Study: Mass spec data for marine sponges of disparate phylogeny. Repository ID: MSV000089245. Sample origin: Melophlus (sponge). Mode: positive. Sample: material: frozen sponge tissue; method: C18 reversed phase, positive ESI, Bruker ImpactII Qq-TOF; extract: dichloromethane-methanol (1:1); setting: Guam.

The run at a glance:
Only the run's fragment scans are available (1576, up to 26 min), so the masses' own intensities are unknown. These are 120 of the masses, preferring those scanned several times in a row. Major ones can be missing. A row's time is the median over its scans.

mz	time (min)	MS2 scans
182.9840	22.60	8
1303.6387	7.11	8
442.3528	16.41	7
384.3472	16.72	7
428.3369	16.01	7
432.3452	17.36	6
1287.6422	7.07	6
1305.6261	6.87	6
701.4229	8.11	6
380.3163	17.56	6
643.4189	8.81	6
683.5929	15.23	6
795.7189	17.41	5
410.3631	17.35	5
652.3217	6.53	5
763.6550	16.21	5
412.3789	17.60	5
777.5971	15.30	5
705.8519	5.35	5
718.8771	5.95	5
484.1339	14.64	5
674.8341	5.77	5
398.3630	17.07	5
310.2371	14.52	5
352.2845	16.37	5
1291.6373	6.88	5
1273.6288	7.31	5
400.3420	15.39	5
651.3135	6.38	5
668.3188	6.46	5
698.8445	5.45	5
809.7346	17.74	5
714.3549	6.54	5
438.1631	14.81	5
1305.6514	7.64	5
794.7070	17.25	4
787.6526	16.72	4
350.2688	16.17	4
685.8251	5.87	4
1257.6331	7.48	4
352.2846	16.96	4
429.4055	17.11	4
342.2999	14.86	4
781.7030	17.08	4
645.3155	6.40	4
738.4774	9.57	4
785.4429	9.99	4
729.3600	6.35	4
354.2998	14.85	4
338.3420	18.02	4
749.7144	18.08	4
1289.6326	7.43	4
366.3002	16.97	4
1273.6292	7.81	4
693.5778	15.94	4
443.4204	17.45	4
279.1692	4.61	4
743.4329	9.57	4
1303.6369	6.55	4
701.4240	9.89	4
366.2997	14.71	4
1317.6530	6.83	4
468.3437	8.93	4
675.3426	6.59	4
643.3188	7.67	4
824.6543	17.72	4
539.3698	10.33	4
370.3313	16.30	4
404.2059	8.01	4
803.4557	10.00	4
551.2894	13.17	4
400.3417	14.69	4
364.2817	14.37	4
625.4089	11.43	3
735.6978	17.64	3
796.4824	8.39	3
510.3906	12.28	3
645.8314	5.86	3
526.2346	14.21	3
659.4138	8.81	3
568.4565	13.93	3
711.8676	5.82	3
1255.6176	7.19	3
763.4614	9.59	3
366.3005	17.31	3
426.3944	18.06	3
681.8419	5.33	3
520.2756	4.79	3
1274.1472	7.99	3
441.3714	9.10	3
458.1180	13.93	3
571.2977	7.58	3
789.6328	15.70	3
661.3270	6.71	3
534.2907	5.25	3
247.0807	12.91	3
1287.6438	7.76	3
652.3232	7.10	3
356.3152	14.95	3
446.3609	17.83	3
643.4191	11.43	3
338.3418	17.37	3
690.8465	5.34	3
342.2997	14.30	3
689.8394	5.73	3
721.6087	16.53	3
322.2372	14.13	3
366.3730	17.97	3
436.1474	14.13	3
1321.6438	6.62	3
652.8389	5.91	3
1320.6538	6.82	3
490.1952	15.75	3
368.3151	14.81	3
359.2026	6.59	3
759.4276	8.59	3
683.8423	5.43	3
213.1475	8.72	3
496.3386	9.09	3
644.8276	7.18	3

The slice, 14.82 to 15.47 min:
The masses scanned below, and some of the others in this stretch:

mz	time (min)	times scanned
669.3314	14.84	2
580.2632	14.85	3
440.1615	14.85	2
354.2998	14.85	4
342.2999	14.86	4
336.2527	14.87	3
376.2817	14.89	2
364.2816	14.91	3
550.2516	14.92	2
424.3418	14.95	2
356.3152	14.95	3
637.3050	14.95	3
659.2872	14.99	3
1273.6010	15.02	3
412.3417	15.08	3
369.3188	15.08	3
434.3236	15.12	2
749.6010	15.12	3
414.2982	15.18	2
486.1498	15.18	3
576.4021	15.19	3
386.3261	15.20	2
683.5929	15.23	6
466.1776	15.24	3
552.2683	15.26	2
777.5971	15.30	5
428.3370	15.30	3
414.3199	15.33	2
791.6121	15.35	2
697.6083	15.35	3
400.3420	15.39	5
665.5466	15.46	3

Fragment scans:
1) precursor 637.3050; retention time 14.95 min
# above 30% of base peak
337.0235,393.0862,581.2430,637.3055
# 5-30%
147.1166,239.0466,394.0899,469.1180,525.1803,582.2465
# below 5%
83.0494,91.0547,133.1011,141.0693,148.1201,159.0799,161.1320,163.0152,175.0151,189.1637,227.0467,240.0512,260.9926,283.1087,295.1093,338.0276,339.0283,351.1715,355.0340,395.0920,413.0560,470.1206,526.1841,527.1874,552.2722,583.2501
Best ion formula, uncertain: C33H51O8P2+. Estimated probability 0.58.
Fragment ions:
- 83.0494 C5H7O+
- 147.1166 C11H15+
- 163.0152 C5H8O4P+
- 393.0862 C15H23O8P2+
- 469.1180 C21H27O8P2+
- 525.1803 C25H35O8P2+
- 581.2430 C29H43O8P2+ (C4H8 lost)
- 637.3055 precursor
Ranked candidates for C33H50O8P2 [M+H]+:
- CC(C)(C)c1ccc(OP2(=O)OCC3(CO2)COP(=O)(Oc2ccc(C(C)(C)C)cc2C(C)(C)C)OC3)c(C(C)(C)C)c1 (47%)
- not listed (53%)

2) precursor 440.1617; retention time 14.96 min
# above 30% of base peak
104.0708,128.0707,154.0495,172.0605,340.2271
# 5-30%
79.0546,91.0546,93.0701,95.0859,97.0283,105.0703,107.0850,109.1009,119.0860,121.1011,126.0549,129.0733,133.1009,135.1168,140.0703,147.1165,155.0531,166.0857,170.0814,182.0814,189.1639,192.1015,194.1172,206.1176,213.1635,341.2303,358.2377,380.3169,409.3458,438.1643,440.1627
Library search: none. Tentative formulas, best first: C23H26N3O4S+, score 0.34; C20H24F2N3O6+, score 0.14. Low-mass fragments fit 147.1165 C11H15+, 135.1168 C10H15+, 133.1009 C10H13+, 128.0707 C6H10NO2+, 121.1011 C9H13+, 119.0860 C9H11+, 109.1009 C8H13+, 107.0850 C8H11+, 105.0703 C8H9+, 104.0708 C4H10NO2+, 95.0859 C7H11+, 93.0701 C7H9+, 91.0546 C7H7+, 79.0546 C6H7+.

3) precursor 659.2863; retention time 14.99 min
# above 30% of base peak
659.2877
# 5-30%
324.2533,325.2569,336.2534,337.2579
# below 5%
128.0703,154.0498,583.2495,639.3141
Ion C33H50NaO8P2+, likely [M+Na]+ of C33H50O8P2; structure open. Another ion of the same compound would help confirm this. Estimated probability 0.73.

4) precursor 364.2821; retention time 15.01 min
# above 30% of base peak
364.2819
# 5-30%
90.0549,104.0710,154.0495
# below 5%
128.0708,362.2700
Best ion formula, uncertain: C22H38NO3+. Estimated probability 0.68.
Fragment ions:
- 90.0549 C3H8NO2+
- 104.0710 C4H10NO2+
- 128.0708 C6H10NO2+
- 154.0495 C7H8NO3+
- 364.2819 precursor

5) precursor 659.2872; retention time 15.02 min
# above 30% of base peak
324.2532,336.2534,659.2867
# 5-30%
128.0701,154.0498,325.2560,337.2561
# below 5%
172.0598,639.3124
Best ion formula, uncertain: C33H50NaO8P2+. Another ion of the same compound would help confirm this. Estimated probability 0.71.

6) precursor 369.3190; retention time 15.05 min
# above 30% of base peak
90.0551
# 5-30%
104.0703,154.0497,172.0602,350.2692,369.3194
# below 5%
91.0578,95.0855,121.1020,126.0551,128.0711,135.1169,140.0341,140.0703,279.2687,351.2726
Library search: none. Formula: undetermined. Low-mass fragments fit 104.0703 C4H10NO2+, 90.0551 C3H8NO2+.

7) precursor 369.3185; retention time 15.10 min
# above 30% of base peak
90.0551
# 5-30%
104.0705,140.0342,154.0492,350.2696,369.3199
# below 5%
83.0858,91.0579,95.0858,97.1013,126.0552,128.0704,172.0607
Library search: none. Formula: undetermined. Low-mass fragments fit 140.0342 C6H6NO3+, 104.0705 C4H10NO2+, 90.0551 C3H8NO2+.

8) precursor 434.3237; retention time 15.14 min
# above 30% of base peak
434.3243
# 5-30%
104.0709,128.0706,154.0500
Ion C24H45NNaO4+, likely [M+Na]+ of C24H45NO4; structure open. Estimated probability 0.85. Likely class: Carboxylic acids and derivatives. Another ion of the same compound would help confirm this.
Fragment ions:
- 104.0709 C4H10NO2+
- 128.0706 C6H10NO2+
- 154.0500 C7H8NO3+
- 434.3243 precursor

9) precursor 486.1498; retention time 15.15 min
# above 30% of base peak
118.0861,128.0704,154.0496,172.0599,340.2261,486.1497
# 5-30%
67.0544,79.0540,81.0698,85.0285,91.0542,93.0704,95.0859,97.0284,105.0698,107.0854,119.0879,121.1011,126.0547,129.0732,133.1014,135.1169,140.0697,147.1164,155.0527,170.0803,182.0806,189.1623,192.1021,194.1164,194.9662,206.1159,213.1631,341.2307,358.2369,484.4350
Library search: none. Tentative formulas, best first: C23H24N3O9+, score 0.31. Low-mass fragments fit 147.1164 C11H15+, 135.1169 C10H15+, 133.1014 C10H13+, 121.1011 C9H13+, 118.0861 C5H12NO2+, 107.0854 C8H11+, 105.0698 C8H9+, 95.0859 C7H11+, 93.0704 C7H9+, 91.0542 C7H7+, 85.0285 C4H5O2+, 81.0698 C6H9+, 79.0540 C6H7+, 67.0544 C5H7+.

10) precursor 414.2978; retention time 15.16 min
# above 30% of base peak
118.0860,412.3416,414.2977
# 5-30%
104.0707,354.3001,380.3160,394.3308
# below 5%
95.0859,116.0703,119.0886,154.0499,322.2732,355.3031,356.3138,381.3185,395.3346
Best ion formula, uncertain: C26H40NO3+. Estimated probability 0.51.
Fragment ions:
- 95.0859 C7H11+
- 104.0707 C4H10NO2+
- 116.0703 C5H10NO2+
- 118.0860 C5H12NO2+
- 414.2977 precursor

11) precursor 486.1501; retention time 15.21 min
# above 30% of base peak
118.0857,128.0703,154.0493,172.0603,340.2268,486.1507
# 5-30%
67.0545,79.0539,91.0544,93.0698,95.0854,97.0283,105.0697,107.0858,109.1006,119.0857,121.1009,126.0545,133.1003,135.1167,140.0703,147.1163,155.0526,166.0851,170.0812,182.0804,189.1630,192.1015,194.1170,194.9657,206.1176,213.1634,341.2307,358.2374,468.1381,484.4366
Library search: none. Formula: undetermined. Low-mass fragments fit 170.0812 C8H12NO3+, 147.1163 C11H15+, 135.1167 C10H15+, 133.1003 C10H13+, 121.1009 C9H13+, 119.0857 C9H11+, 118.0857 C5H12NO2+, 109.1006 C8H13+, 107.0858 C8H11+, 105.0697 C8H9+, 95.0854 C7H11+, 93.0698 C7H9+, 91.0544 C7H7+, 79.0539 C6H7+, 67.0545 C5H7+.

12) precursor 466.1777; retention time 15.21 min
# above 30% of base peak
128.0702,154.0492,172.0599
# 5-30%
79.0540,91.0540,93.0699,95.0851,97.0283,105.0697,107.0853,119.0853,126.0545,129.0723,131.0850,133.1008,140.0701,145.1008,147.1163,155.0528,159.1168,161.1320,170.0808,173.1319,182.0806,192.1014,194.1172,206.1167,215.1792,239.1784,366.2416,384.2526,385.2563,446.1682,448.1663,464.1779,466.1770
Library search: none. Tentative formulas, best first: C25H28N3O4S+, score 0.15. Low-mass fragments fit 173.1319 C13H17+, 161.1320 C12H17+, 159.1168 C12H15+, 147.1163 C11H15+, 145.1008 C11H13+, 133.1008 C10H13+, 131.0850 C10H11+, 119.0853 C9H11+, 107.0853 C8H11+, 105.0697 C8H9+, 95.0851 C7H11+, 93.0699 C7H9+, 91.0540 C7H7+, 79.0540 C6H7+.

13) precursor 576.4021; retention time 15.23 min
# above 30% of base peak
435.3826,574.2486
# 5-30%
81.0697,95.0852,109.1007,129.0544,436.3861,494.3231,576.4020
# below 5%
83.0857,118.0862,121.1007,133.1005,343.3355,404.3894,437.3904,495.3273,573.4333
Ion C30H59NO7P+, likely [M+H]+ of C30H58NO7P; structure open. Estimated probability 0.95. Likely class: Glycerophospholipids.
Fragment ions:
- 81.0697 C6H9+
- 83.0857 C6H11+
- 95.0852 C7H11+
- 109.1007 C8H13+
- 129.0544 C6H9O3+
- 133.1005 C10H13+
- 435.3826 C28H51O3+
- 494.3231 C24H49NO7P+ (C6H10 lost)
- 576.4020 precursor

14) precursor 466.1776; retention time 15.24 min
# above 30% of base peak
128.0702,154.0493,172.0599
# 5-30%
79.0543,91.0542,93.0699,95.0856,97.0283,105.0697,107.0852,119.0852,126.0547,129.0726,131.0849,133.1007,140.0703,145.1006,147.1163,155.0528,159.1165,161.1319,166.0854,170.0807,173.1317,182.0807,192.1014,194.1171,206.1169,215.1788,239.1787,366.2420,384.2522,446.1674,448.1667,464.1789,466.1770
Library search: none. Tentative formulas, best first: C25H28N3O4S+, score 0.13. Low-mass fragments fit 173.1317 C13H17+, 161.1319 C12H17+, 159.1165 C12H15+, 147.1163 C11H15+, 145.1006 C11H13+, 133.1007 C10H13+, 131.0849 C10H11+, 119.0852 C9H11+, 107.0852 C8H11+, 105.0697 C8H9+, 95.0856 C7H11+, 93.0699 C7H9+, 91.0542 C7H7+, 79.0543 C6H7+.

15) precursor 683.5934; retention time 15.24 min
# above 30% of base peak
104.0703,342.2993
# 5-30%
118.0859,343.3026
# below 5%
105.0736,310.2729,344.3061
The ion is C40H79N2O6+. Estimated probability 0.99. Likely class: Carboxylic acids and derivatives.
Fragment ions:
- 104.0703 C4H10NO2+
- 118.0859 C5H12NO2+
- 342.2993 C20H40NO3+

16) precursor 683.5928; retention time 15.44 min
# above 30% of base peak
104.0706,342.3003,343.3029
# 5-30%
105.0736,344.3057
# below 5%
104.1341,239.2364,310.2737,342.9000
The ion is C40H79N2O6+. Estimated probability 0.99. Likely class: Carboxylic acids and derivatives.
Fragment ions:
- 104.0706 C4H10NO2+
- 342.3003 C20H40NO3+

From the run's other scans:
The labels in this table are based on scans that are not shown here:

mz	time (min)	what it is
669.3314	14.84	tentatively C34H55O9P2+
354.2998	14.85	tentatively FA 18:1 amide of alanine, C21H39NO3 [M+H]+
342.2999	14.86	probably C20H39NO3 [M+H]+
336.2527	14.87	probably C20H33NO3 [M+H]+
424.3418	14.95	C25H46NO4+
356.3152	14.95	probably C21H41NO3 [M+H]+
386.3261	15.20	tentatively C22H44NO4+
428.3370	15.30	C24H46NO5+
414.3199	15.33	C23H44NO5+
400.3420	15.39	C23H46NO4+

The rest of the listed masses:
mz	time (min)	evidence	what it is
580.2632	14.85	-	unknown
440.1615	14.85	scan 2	unknown
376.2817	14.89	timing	probably [M+Na]+ of the molecule that gives 354.2998 (tentatively FA 18:1 amide of alanine)
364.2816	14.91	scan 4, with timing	tentatively C22H38NO3+, though it may just be [M+Na]+ of the molecule that gives 342.2999 (C20H39NO3)
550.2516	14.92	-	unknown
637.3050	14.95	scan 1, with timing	probably [M+H]+ of the molecule that gives 659.2872 (C33H50O8P2)
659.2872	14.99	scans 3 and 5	probably C33H50O8P2 [M+Na]+
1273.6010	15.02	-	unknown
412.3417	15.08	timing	probably [M+H]+ of the molecule that gives 434.3236 (C24H45NO4)
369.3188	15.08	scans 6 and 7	unknown
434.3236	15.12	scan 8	probably C24H45NO4 [M+Na]+
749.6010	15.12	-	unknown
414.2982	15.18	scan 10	tentatively C26H40NO3+
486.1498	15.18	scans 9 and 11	unknown
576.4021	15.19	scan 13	probably C30H58NO7P [M+H]+
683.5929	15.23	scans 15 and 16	C40H79N2O6+
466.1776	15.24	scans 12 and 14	unknown
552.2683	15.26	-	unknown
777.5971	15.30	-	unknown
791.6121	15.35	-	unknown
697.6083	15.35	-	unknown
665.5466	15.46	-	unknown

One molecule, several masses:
- At 14.85 min, 2 masses probably come from one molecule, tentatively FA 18:1 amide of alanine (C21H39NO3): 354.2998 [M+H]+ and 376.2817 [M+Na]+.
- At 14.99 min, 2 masses probably come from one molecule, C33H50O8P2: 659.2872 [M+Na]+ and 637.3050 [M+H]+.
- At 15.12 min, 2 masses probably come from one molecule, C24H45NO4: 434.3236 [M+Na]+ and 412.3417 [M+H]+.